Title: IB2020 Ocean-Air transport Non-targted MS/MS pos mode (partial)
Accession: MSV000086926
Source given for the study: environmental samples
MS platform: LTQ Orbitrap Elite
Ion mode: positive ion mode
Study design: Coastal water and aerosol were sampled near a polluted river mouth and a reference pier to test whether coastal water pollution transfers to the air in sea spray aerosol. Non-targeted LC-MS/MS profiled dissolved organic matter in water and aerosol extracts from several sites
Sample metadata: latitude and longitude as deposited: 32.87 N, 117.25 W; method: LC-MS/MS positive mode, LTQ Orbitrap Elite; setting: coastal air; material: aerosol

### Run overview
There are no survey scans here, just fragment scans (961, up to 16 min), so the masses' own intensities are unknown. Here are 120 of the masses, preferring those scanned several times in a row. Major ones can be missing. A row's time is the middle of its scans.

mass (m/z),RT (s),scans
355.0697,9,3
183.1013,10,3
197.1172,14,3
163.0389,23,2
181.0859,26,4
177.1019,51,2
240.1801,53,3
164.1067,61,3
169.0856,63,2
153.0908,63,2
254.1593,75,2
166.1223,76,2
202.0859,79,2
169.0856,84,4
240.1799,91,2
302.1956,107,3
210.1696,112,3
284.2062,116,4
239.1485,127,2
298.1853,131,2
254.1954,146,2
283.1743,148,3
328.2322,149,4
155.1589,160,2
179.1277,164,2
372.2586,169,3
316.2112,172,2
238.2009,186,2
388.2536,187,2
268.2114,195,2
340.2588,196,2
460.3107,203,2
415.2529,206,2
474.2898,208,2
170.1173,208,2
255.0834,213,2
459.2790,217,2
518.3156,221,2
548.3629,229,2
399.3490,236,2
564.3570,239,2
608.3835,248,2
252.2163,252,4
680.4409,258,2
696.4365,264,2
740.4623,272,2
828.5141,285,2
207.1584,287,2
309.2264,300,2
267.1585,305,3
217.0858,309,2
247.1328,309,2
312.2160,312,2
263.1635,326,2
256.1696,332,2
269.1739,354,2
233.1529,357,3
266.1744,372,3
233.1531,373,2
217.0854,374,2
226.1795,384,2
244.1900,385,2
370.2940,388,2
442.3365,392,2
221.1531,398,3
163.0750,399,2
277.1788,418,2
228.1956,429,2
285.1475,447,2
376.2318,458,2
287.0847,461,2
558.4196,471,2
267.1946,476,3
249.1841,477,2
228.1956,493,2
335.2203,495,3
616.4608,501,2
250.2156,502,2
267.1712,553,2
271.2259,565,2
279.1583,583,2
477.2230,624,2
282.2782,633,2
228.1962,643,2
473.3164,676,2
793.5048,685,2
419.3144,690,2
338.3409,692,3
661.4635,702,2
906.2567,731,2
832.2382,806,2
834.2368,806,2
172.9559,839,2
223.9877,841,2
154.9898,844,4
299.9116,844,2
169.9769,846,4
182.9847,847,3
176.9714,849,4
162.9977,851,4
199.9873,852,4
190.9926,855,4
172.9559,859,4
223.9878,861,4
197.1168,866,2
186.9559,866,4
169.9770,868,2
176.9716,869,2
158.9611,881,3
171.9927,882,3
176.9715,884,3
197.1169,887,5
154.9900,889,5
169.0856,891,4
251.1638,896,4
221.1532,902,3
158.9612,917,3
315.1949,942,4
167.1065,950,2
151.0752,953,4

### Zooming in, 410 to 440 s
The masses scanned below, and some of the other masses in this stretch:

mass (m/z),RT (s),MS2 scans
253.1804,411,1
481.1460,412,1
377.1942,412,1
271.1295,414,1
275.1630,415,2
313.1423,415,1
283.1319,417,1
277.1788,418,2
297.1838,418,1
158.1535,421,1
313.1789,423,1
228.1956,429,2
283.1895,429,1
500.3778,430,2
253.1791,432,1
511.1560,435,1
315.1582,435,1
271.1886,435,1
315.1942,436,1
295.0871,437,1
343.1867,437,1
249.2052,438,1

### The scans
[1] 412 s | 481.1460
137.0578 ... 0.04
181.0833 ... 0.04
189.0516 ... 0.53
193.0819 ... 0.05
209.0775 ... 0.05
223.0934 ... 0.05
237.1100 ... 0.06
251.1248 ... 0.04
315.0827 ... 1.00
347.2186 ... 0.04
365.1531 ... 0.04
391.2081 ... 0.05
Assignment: C24H26NaO9+; most likely C24H26O9 as [M+Na]+. No structure assigned.
Candidates for C24H26O9 [M+Na]+, with the chance of each:
  0.11 COc1cc(C(C)=O)ccc1OC1OC(COC(=O)C=Cc2ccccc2)C(O)C(O)C1O
  0.89 other
Assigned peaks:
  181.0833: C8H14NaO3+
  189.0516: C9H10NaO3+
  193.0819: C9H14NaO3+
  209.0775: C9H14NaO4+
  223.0934: C10H16NaO4+
  251.1248: C12H20NaO4+
  315.0827: C15H16NaO6+

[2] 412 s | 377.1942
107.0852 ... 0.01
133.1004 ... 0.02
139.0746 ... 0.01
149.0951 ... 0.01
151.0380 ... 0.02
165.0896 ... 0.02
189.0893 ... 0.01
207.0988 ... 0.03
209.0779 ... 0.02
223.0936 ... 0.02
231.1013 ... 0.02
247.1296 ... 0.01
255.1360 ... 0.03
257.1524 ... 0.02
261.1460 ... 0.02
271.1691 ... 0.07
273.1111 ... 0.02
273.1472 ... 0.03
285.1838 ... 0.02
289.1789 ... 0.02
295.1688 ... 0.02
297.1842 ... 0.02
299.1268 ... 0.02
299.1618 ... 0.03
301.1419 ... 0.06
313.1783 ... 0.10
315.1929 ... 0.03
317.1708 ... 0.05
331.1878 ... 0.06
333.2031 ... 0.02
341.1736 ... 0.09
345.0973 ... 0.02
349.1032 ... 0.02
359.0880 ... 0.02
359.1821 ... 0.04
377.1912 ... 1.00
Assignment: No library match. No confident formula. Losses from the precursor: 2 H2O to 341.1736, CO2 to 333.2031, CH2O2 to 331.1878, CH2O2 + H2O to 313.1783. Small ions: 151.0380 C8H7O3+, 149.0951 C10H13O+, 133.1004 C10H13+, 107.0852 C8H11+.

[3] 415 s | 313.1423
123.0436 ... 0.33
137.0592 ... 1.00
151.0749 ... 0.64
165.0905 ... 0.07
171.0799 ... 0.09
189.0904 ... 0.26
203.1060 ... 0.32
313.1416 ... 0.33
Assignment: Ion formula C19H21O4+; adduct and structure open.
Assigned peaks:
  123.0436: C7H7O2+
  137.0592: C8H9O2+
  151.0749: C9H11O2+
  165.0905: C10H13O2+
  171.0799: C12H11O+
  189.0904: C12H13O2+
  203.1060: C13H15O2+
  313.1416: precursor

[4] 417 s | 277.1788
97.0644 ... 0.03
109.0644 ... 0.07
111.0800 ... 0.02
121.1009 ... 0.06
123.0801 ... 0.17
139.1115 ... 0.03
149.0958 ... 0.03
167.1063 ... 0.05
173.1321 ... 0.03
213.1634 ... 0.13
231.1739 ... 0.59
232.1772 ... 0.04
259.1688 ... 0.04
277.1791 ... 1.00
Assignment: Tentatively 13-Keto-8(14)-Podocarpen-18-oic acid, CC1(C(=O)O)CCCC2(C)C3CCC(=O)C=C3CCC12 (C17H24O3, [M+H]+).
Candidates for C17H24O3 [M+H]+, with the chance of each:
  0.60 13-Keto-8(14)-Podocarpen-18-oic acid, CC1(C(=O)O)CCCC2(C)C3CCC(=O)C=C3CCC12
  0.04 CC1(C(=O)O)CCC2C(CCC3=CC(=O)CCC32C)C1
  0.03 CC(C)=C1CC(C)(C(=O)O)C23CCCC12CC(=O)CC3
  0.33 other
Assigned peaks:
  97.0644: C6H9O+
  109.0644: C7H9O+
  111.0800: C7H11O+
  121.1009: C9H13+
  123.0801: C8H11O+
  139.1115: C9H15O+
  149.0958: C10H13O+
  167.1063: C10H15O2+
  173.1321: C13H17+
  213.1634: C16H21+ (loss of CH2O2 + H2O)
  231.1739: C16H23O+ (loss of CH2O2)
  259.1688: C17H23O2+ (loss of H2O)
  277.1791: precursor

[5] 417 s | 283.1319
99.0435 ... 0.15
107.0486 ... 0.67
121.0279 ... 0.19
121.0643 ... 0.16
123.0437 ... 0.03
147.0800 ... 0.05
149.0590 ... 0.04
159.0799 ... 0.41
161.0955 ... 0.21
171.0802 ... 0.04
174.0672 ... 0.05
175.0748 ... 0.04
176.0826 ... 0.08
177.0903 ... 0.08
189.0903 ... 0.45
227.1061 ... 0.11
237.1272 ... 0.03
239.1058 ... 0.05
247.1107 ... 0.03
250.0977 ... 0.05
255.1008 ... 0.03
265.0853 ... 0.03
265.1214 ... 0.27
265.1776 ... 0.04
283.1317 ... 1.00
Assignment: Ion formula C18H19O3+; adduct and structure open.
Assigned peaks:
  99.0435: C5H7O2+
  107.0486: C7H7O+
  121.0279: C7H5O2+
  121.0643: C8H9O+
  123.0437: C7H7O2+
  147.0800: C10H11O+
  149.0590: C9H9O2+
  159.0799: C11H11O+
  161.0955: C11H13O+
  171.0802: C12H11O+
  175.0748: C11H11O2+
  176.0826: C11H12O2+•
  177.0903: C11H13O2+
  189.0903: C12H13O2+ (loss of C6H6O)
  227.1061: C15H15O2+ (loss of C3H4O)
  237.1272: C17H17O+ (loss of CH2O2)
  239.1058: C16H15O2+ (loss of C2H4O)
  247.1107: C18H15O+ (loss of 2 H2O)
  255.1008: C16H15O3+ (loss of C2H4)
  265.1214: C18H17O2+ (loss of H2O)
  283.1317: precursor

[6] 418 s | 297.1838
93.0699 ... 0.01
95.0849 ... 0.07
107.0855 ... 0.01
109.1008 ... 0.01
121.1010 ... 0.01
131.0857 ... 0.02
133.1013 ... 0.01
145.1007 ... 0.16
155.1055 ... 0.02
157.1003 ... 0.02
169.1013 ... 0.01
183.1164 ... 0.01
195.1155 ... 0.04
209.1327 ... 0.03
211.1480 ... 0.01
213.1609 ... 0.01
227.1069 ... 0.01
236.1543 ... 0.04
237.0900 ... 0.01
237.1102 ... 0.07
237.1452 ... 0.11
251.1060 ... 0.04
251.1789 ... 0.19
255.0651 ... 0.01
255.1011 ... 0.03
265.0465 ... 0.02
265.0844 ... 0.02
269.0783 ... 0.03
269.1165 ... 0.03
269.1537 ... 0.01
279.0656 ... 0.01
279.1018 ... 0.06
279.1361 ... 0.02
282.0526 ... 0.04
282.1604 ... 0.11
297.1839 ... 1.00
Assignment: Ion formula C20H25O2+; adduct and structure open.
Assigned peaks:
  93.0699: C7H9+
  95.0849: C7H11+
  107.0855: C8H11+
  109.1008: C8H13+
  121.1010: C9H13+
  131.0857: C10H11+
  133.1013: C10H13+
  145.1007: C11H13+
  155.1055: C9H15O2+
  157.1003: C12H13+
  169.1013: C13H13+
  183.1164: C14H15+
  195.1155: C15H15+
  209.1327: C16H17+ (loss of C4H8O2)
  211.1480: C16H19+ (loss of C4H6O2)
  236.1543: C18H20+•
  251.1789: C19H23+ (loss of CH2O2)
  282.1604: C19H22O2+•
  297.1839: precursor

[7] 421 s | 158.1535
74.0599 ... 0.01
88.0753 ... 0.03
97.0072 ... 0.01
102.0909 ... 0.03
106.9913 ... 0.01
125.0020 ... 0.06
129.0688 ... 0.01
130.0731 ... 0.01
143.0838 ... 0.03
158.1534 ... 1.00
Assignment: C9H20NO+; most likely C9H19NO as [M+H]+. No structure assigned.

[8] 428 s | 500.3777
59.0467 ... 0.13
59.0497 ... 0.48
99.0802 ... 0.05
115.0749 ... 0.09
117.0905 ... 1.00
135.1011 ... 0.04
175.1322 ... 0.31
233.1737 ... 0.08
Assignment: Likely PPG (8), CC(O)COC(C)COC(C)COC(C)COC(C)COC(C)COC(C)COC(C)CO (C24H50O9, [M+NH4]+).
Candidates for C24H50O9 [M+NH4]+, with the chance of each:
  0.85 PPG (8), CC(O)COC(C)COC(C)COC(C)COC(C)COC(C)COC(C)COC(C)CO
  0.15 other
Assigned peaks:
  59.0497: C3H7O+
  99.0802: C6H11O+
  115.0749: C6H11O2+
  117.0905: C6H13O2+
  135.1011: C6H15O3+
  175.1322: C9H19O3+
  233.1737: C12H25O4+

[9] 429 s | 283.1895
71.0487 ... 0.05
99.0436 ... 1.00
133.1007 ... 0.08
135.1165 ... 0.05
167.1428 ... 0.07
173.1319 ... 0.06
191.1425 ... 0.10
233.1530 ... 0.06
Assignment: C16H27O4+; most likely C16H26O4 as [M+H]+. No structure assigned.
Assigned peaks:
  71.0487: C4H7O+
  99.0436: C5H7O2+
  133.1007: C10H13+
  135.1165: C10H15+
  167.1428: C11H19O+
  173.1319: C13H17+
  191.1425: C13H19O+ (loss of C3H8O3)
  233.1530: C15H21O2+

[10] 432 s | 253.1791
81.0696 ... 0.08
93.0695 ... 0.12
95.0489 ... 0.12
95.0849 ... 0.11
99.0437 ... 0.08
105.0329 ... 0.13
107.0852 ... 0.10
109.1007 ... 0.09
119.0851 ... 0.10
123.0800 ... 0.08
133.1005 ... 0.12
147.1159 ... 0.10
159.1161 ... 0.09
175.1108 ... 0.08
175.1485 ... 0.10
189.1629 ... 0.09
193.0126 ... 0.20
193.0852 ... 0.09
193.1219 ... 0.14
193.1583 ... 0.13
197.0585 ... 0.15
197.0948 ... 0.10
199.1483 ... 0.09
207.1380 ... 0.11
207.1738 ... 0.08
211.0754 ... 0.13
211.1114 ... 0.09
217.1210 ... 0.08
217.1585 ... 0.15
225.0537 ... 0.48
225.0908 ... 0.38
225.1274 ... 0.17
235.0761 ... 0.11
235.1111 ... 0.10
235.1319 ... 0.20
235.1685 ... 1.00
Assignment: Ion formula C15H25O3+; adduct and structure open.
Assigned peaks:
  81.0696: C6H9+
  93.0695: C7H9+
  95.0489: C6H7O+
  95.0849: C7H11+
  99.0437: C5H7O2+
  105.0329: C7H5O+
  107.0852: C8H11+
  109.1007: C8H13+
  119.0851: C9H11+
  123.0800: C8H11O+
  133.1005: C10H13+
  147.1159: C11H15+
  159.1161: C12H15+
  175.1108: C12H15O+
  175.1485: C13H19+ (loss of C2H6O3)
  189.1629: C14H21+ (loss of CH2O2 + H2O)
  193.1219: C12H17O2+ (loss of C3H8O)
  193.1583: C13H21O+ (loss of C2H4O2)
  199.1483: C15H19+ (loss of 3 H2O)
  207.1380: C13H19O2+ (loss of C2H6O)
  207.1738: C14H23O+ (loss of CH2O2)
  217.1585: C15H21O+ (loss of 2 H2O)
  235.1685: C15H23O2+ (loss of H2O)

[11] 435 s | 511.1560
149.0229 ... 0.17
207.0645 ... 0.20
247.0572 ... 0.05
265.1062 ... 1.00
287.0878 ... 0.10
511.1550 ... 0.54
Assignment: C25H28NaO10+; most likely C25H28O10 as [M+Na]+. No structure assigned.
Candidates for C25H28O10 [M+Na]+, with the chance of each:
  0.25 CC(O)COC(=O)c1ccc(C(=O)OCC(C)OC(=O)c2ccc(C(=O)OCC(C)O)cc2)cc1
  0.06 CC(O)COC(=O)c1ccccc1C(=O)OCC(C)OC(=O)c1ccccc1C(=O)OCC(C)O (in silico)
  0.69 other
Assigned peaks:
  149.0229: C8H5O3+
  207.0645: C11H11O4+
  247.0572: C11H12NaO5+
  265.1062: C14H17O5+
  287.0878: C14H16NaO5+
  511.1550: precursor

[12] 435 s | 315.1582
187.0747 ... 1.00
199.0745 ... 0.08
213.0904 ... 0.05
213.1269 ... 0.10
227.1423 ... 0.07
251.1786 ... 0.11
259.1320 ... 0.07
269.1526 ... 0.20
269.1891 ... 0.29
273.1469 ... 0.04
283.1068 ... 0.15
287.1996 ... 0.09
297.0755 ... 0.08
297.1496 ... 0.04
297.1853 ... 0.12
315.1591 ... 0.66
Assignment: Tentatively CC(=O)c1ccc2c(c1)C(=O)CC1C(C)(C(=O)O)CCCC21C (C19H22O4, [M+H]+). Class: Prenol lipids.
Candidates for C19H22O4 [M+H]+, with the chance of each:
  0.52 CC(=O)c1ccc2c(c1)C(=O)CC1C(C)(C(=O)O)CCCC21C
  0.48 other
Assigned peaks:
  187.0747: C12H11O2+
  199.0745: C13H11O2+
  213.0904: C14H13O2+
  213.1269: C15H17O+
  227.1423: C16H19O+ (loss of C3H4O3)
  259.1320: C16H19O3+ (loss of C3H4O)
  269.1526: C18H21O2+ (loss of CH2O2)
  273.1469: C17H21O3+ (loss of C2H2O)
  315.1591: precursor

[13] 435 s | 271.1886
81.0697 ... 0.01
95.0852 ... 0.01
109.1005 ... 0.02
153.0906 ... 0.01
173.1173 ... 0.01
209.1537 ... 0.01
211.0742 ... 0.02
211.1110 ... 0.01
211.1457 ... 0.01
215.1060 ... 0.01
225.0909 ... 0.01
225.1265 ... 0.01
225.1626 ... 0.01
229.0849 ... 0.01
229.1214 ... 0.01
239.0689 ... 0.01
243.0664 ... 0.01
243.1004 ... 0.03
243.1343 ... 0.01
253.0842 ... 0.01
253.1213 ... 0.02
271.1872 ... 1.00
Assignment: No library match. No confident formula. Small ions: 153.0906 C9H13O2+, 109.1005 C8H13+, 95.0852 C7H11+, 81.0697 C6H9+.

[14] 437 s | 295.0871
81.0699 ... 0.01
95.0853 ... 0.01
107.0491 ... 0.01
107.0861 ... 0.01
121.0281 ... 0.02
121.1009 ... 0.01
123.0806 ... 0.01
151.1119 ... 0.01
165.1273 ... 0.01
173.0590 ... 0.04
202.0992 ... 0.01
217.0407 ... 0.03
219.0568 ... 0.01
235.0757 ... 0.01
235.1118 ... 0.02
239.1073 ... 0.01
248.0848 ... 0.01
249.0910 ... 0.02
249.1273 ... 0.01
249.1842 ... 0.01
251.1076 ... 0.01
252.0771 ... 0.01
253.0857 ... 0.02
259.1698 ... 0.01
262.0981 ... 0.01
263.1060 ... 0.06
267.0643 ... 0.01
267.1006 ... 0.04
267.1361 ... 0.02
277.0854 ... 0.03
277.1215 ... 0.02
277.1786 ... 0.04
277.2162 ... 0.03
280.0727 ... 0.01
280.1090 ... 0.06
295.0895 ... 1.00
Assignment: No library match. No confident formula. Losses from the precursor: C6H6 to 217.0407. Small ions: 95.0853 C7H11+, 81.0699 C6H9+.

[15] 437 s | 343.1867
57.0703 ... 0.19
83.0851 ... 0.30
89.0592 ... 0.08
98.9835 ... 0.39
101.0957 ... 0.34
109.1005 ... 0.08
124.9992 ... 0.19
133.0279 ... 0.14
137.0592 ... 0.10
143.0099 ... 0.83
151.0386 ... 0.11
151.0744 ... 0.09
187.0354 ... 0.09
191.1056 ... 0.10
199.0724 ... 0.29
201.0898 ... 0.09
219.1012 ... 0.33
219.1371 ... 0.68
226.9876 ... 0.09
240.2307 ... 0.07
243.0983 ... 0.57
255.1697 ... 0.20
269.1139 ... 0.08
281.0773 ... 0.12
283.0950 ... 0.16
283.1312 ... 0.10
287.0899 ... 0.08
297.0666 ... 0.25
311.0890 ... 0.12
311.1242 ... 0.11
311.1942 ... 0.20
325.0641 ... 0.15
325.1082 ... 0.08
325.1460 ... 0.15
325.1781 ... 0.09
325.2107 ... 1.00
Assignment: Tentative composition C14H32O7P+. This scan alone may not settle the call.

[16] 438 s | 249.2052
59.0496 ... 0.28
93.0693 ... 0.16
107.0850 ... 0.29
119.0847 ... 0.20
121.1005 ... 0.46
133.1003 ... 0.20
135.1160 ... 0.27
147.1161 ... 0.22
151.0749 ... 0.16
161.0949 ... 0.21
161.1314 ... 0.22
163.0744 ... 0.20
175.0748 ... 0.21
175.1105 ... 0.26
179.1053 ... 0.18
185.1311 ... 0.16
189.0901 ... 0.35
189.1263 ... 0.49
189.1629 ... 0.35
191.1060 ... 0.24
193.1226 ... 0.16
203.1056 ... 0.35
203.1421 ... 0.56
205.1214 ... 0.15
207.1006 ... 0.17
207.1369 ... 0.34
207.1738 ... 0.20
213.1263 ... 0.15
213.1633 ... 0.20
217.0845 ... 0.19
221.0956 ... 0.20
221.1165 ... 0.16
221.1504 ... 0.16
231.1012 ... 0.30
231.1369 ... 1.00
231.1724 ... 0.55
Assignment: Tentative composition C13H29O4+. This spectrum alone may not be enough to confirm it.

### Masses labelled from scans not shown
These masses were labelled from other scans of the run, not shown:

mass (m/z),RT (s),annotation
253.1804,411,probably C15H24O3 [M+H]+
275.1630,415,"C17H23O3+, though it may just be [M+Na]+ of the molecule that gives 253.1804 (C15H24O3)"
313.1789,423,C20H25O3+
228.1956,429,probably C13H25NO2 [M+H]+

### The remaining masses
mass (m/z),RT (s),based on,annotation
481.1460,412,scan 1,probably C24H26O9 [M+Na]+
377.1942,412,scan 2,not assigned
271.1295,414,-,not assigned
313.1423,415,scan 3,C19H21O4+
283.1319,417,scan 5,C18H19O3+
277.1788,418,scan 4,"tentatively 13-Keto-8(14)-Podocarpen-18-oic acid, C17H24O3 [M+H]+"
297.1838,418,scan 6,C20H25O2+
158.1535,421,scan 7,probably C9H19NO [M+H]+
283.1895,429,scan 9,probably C16H26O4 [M+H]+
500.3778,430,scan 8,"likely PPG (8), C24H50O9 [M+NH4]+, usually a lab contaminant"
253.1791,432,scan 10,C15H25O3+
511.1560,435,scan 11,probably C25H28O10 [M+Na]+
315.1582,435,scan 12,"tentatively CC(=O)c1ccc2c(c1)C(=O)CC1C(C)(C(=O)O)CCCC21C, C19H22O4 [M+H]+"
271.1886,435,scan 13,not assigned
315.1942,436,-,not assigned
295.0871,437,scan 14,not assigned
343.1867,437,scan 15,tentatively C14H32O7P+
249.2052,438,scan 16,tentatively C13H29O4+